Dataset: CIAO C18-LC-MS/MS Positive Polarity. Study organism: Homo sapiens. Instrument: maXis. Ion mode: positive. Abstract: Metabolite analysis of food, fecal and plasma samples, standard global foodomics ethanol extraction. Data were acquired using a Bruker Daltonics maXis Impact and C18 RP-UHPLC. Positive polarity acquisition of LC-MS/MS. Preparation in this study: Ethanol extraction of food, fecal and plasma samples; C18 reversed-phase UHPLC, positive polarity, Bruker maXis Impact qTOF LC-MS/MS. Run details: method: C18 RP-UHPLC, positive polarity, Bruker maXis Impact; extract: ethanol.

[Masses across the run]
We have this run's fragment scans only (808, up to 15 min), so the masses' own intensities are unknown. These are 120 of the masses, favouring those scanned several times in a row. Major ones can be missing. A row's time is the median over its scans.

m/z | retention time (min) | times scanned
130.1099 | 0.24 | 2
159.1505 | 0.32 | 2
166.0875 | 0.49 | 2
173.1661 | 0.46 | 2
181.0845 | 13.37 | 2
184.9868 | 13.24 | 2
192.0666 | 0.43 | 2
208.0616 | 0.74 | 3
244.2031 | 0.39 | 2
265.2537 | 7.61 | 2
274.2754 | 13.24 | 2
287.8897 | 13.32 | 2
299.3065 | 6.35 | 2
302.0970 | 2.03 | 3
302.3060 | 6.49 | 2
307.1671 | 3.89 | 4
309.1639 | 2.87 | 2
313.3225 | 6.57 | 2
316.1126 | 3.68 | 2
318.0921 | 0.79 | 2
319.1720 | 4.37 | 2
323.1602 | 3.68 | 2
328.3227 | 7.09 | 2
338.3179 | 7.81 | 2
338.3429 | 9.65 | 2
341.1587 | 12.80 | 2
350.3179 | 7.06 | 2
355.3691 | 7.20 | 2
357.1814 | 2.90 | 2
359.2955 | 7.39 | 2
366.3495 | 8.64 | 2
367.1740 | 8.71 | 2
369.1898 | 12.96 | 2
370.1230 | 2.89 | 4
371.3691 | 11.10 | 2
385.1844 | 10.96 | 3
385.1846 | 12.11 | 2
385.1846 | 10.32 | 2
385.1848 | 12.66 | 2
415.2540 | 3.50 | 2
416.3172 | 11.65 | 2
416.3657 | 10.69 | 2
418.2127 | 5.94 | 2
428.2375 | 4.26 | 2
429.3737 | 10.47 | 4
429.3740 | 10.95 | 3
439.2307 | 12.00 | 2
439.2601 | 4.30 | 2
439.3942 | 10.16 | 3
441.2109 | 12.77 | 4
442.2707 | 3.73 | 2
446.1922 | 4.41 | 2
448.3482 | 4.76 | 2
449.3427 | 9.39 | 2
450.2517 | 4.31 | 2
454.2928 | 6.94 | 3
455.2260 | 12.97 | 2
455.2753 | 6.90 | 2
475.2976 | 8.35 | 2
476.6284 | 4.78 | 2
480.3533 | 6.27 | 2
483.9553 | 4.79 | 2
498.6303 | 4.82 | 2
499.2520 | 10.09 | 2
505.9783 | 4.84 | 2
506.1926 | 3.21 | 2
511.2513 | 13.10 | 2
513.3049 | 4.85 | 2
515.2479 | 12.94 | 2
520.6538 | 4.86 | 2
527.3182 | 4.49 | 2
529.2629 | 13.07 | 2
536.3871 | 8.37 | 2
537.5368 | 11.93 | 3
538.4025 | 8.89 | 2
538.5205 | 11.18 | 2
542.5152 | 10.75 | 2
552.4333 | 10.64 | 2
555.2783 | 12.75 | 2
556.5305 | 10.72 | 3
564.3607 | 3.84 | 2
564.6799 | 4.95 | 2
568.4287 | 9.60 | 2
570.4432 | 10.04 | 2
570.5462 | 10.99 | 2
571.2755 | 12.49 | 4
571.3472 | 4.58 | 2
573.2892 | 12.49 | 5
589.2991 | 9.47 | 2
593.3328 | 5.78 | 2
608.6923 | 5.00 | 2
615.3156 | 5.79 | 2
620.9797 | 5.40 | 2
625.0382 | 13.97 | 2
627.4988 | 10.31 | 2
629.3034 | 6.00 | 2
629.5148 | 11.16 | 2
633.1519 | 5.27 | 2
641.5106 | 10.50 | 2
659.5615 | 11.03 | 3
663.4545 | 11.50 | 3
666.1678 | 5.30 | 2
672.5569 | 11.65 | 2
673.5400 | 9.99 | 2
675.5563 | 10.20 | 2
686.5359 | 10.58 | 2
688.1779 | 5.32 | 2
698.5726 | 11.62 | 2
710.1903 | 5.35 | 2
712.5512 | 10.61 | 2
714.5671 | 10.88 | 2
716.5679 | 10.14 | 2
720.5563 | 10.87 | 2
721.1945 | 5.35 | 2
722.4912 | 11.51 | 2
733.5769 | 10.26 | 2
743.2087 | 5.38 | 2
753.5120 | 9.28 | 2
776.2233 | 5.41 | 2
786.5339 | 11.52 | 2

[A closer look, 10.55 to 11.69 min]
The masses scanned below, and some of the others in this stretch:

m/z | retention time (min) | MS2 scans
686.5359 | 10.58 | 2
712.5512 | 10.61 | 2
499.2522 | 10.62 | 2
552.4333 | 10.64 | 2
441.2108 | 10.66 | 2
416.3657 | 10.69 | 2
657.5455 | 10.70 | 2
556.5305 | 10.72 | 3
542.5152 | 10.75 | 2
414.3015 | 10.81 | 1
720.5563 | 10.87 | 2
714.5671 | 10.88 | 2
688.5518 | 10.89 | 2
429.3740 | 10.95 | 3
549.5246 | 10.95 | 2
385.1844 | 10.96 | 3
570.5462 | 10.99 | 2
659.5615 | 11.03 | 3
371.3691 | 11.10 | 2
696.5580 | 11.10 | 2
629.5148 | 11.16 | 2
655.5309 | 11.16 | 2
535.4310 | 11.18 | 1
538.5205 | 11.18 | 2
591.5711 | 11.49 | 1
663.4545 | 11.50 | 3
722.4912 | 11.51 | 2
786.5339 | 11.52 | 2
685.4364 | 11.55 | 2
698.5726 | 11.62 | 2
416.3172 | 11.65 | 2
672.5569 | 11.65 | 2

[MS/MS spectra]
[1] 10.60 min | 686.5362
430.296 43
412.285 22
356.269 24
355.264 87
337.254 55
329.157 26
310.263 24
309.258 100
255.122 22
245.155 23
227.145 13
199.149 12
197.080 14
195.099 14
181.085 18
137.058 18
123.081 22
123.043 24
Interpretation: Composition C42H72NO6+; not identified further.

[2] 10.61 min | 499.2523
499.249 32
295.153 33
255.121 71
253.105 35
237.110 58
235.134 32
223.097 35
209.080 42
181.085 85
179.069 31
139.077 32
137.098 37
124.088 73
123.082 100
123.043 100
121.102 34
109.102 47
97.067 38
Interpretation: Best ion formula, uncertain: C23H40NaO10+. (p = 0.56).
Peak assignments:
- 109.102 C8H13+
- 121.102 C9H13+
- 123.043 C5H8NaO2+
- 137.098 C9H13O+
- 139.077 C8H11O2+
- 179.069 C8H12NaO3+
- 181.085 C8H14NaO3+
- 209.080 C9H14NaO4+
- 223.097 C12H15O4+
- 235.134 C14H19O3+
- 237.110 C11H18NaO4+
- 253.105 C11H18NaO5+
- 255.121 C11H20NaO5+
- 295.153 C14H24NaO5+

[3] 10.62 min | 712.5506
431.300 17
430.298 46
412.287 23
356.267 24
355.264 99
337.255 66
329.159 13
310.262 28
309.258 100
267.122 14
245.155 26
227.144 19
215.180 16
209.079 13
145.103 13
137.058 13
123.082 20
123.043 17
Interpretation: Likely formula C44H73NO6 ([M+H]+, ion C44H74NO6+). (p = 0.88).
Structure candidates for C44H73NO6 [M+H]+, most likely first:
- CCCCCCCCC=CCCCCCCCC(=O)OC1CCC2(C)C(CCC3C2CC(=O)C2(C)C(C(C)CCC(=O)NCC(=O)O)CCC32)C1 (in silico): 0.16
- other: 0.84
Peak assignments:
- 145.103 C11H13+
- 215.180 C16H23+
- 227.144 C16H19O+
- 245.155 C16H21O2+
- 337.255 C24H33O+
- 355.264 C24H35O2+
- 412.287 C26H38NO3+
- 430.298 C26H40NO4+

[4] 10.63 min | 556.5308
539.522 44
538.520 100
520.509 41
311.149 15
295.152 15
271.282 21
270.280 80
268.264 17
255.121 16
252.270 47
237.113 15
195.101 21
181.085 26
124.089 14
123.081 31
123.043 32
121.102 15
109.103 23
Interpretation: Composition C34H70NO4+; not identified further.

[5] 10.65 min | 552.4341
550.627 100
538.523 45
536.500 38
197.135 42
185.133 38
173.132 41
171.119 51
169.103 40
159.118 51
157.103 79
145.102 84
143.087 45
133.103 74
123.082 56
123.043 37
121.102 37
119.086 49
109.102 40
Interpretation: Small ions: 171.119 C13H15+, 169.103 C13H13+, 159.118 C12H15+, 157.103 C12H13+, 145.102 C11H13+, 143.087 C11H11+, 133.103 C10H13+, 121.102 C9H13+, 119.086 C9H11+, 109.102 C8H13+.

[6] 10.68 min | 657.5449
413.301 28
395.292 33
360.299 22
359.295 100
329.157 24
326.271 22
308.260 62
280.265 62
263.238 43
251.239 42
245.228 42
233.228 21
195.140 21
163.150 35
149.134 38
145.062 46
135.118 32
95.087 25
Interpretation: Small ions: 163.150 C12H19+, 149.134 C11H17+, 145.062 C5H9N2O3+, 135.118 C10H15+. Candidate ion formulas, none certain: C37H73N2O7+, score 0.18.

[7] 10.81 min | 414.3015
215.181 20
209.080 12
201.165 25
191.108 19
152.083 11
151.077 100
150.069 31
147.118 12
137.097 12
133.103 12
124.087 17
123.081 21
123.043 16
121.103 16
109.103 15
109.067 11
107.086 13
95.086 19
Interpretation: Best ion formula, uncertain: C26H40NO3+. May be an in-source fragment. (p = 0.80).
Peak assignments:
- 95.086 C7H11+
- 107.086 C8H11+
- 109.067 C7H9O+
- 109.103 C8H13+
- 121.103 C9H13+
- 133.103 C10H13+
- 137.097 C9H13O+
- 147.118 C11H15+
- 150.069 C9H10O2+•
- 151.077 C9H11O2+
- 191.108 C12H15O2+
- 201.165 C15H21+
- 215.181 C16H23+

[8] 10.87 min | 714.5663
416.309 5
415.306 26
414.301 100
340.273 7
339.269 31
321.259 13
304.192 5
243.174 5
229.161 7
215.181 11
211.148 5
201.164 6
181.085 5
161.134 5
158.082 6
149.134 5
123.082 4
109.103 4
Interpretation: Composition C44H76NO6+; not identified further. (p = 0.94). Likely class: Steroids and steroid derivatives.
Peak assignments:
- 109.103 C8H13+
- 149.134 C11H17+
- 158.082 C7H12NO3+
- 161.134 C12H17+
- 201.164 C15H21+
- 215.181 C16H23+
- 229.161 C16H21O+
- 304.192 C18H26NO3+
- 321.259 C24H33+
- 339.269 C24H35O+

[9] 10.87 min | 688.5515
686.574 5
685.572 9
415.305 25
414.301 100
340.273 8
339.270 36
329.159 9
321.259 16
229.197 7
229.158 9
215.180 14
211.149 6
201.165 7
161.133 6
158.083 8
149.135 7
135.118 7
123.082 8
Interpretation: Composition C42H74NO6+; not identified further. (p = 0.96). Likely class: Steroids and steroid derivatives.
Peak assignments:
- 135.118 C10H15+
- 149.135 C11H17+
- 158.083 C7H12NO3+
- 161.133 C12H17+
- 201.165 C15H21+
- 211.149 C16H19+
- 215.180 C16H23+
- 229.197 C17H25+
- 321.259 C24H33+
- 339.270 C24H35O+

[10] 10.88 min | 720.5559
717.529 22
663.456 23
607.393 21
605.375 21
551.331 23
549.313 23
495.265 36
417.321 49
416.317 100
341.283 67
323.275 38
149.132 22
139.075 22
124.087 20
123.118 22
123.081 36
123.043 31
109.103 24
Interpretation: Best ion formula, uncertain: C46H74NO5+. A better scan would help confirm this.

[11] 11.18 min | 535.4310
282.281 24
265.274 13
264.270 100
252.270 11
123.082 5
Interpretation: Candidate ion formulas, none certain: C28H59N2O7+, score 0.09.

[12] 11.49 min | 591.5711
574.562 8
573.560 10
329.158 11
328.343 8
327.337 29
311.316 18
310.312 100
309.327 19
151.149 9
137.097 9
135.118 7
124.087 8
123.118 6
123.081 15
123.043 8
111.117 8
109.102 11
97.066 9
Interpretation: Small ions: 151.149 C11H19+, 135.118 C10H15+, 124.087 C6H10N3+, 123.118 C9H15+, 111.117 C8H15+, 109.102 C8H13+, 97.066 C6H9O+.

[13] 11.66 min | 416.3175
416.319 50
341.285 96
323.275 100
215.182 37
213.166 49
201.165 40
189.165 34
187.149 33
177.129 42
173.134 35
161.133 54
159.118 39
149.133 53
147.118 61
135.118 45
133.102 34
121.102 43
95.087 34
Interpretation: Composition C26H42NO3+; not identified further. (p = 1.00). Likely class: Steroids and steroid derivatives.
Peak assignments:
- 121.102 C9H13+
- 133.102 C10H13+
- 135.118 C10H15+
- 147.118 C11H15+
- 149.133 C11H17+
- 159.118 C12H15+
- 161.133 C12H17+
- 173.134 C13H17+
- 177.129 C12H17O+
- 187.149 C14H19+
- 189.165 C14H21+
- 201.165 C15H21+
- 213.166 C16H21+
- 215.182 C16H23+
- 323.275 C24H35+
- 341.285 C24H37O+
- 416.319 C26H42NO3+ (precursor)

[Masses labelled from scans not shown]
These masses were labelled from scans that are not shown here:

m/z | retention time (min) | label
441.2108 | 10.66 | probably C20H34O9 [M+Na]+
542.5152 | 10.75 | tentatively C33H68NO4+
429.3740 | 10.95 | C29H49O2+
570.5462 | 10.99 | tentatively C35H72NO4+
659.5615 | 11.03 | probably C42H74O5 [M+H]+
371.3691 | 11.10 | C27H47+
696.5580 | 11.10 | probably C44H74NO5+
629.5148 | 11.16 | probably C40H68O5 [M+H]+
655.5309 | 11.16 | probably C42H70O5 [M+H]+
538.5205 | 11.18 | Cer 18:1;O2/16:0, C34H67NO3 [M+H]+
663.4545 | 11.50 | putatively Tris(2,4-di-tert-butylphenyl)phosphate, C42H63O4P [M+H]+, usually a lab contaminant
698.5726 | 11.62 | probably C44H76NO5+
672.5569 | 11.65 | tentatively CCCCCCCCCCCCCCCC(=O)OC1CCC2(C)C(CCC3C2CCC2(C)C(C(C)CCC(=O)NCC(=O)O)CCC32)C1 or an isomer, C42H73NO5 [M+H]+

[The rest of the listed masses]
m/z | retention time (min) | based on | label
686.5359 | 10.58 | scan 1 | probably C42H72NO6+
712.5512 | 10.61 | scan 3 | probably C44H73NO6 [M+H]+
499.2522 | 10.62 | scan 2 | tentatively C23H40NaO10+
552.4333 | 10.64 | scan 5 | unknown
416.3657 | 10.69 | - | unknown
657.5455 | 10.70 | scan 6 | unknown
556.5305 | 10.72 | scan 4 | probably C34H70NO4+
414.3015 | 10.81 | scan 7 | tentatively C26H40NO3+
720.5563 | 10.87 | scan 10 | tentatively C46H74NO5+
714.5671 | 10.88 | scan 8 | C44H76NO6+
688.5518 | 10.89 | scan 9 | C42H74NO6+
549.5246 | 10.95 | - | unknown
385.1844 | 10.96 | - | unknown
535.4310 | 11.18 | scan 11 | unknown
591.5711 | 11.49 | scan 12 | unknown
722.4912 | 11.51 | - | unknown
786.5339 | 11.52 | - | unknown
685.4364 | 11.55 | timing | probably [M+Na]+ of the molecule that gives 663.4545 (putatively Tris(2,4-di-tert-butylphenyl)phosphate), usually a lab contaminant
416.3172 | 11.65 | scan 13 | C26H42NO3+

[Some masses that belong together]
- At 11.50 min, 2 masses probably come from one molecule, putatively Tris(2,4-di-tert-butylphenyl)phosphate (C42H63O4P), usually a lab contaminant: 663.4545 [M+H]+ and 685.4364 [M+Na]+.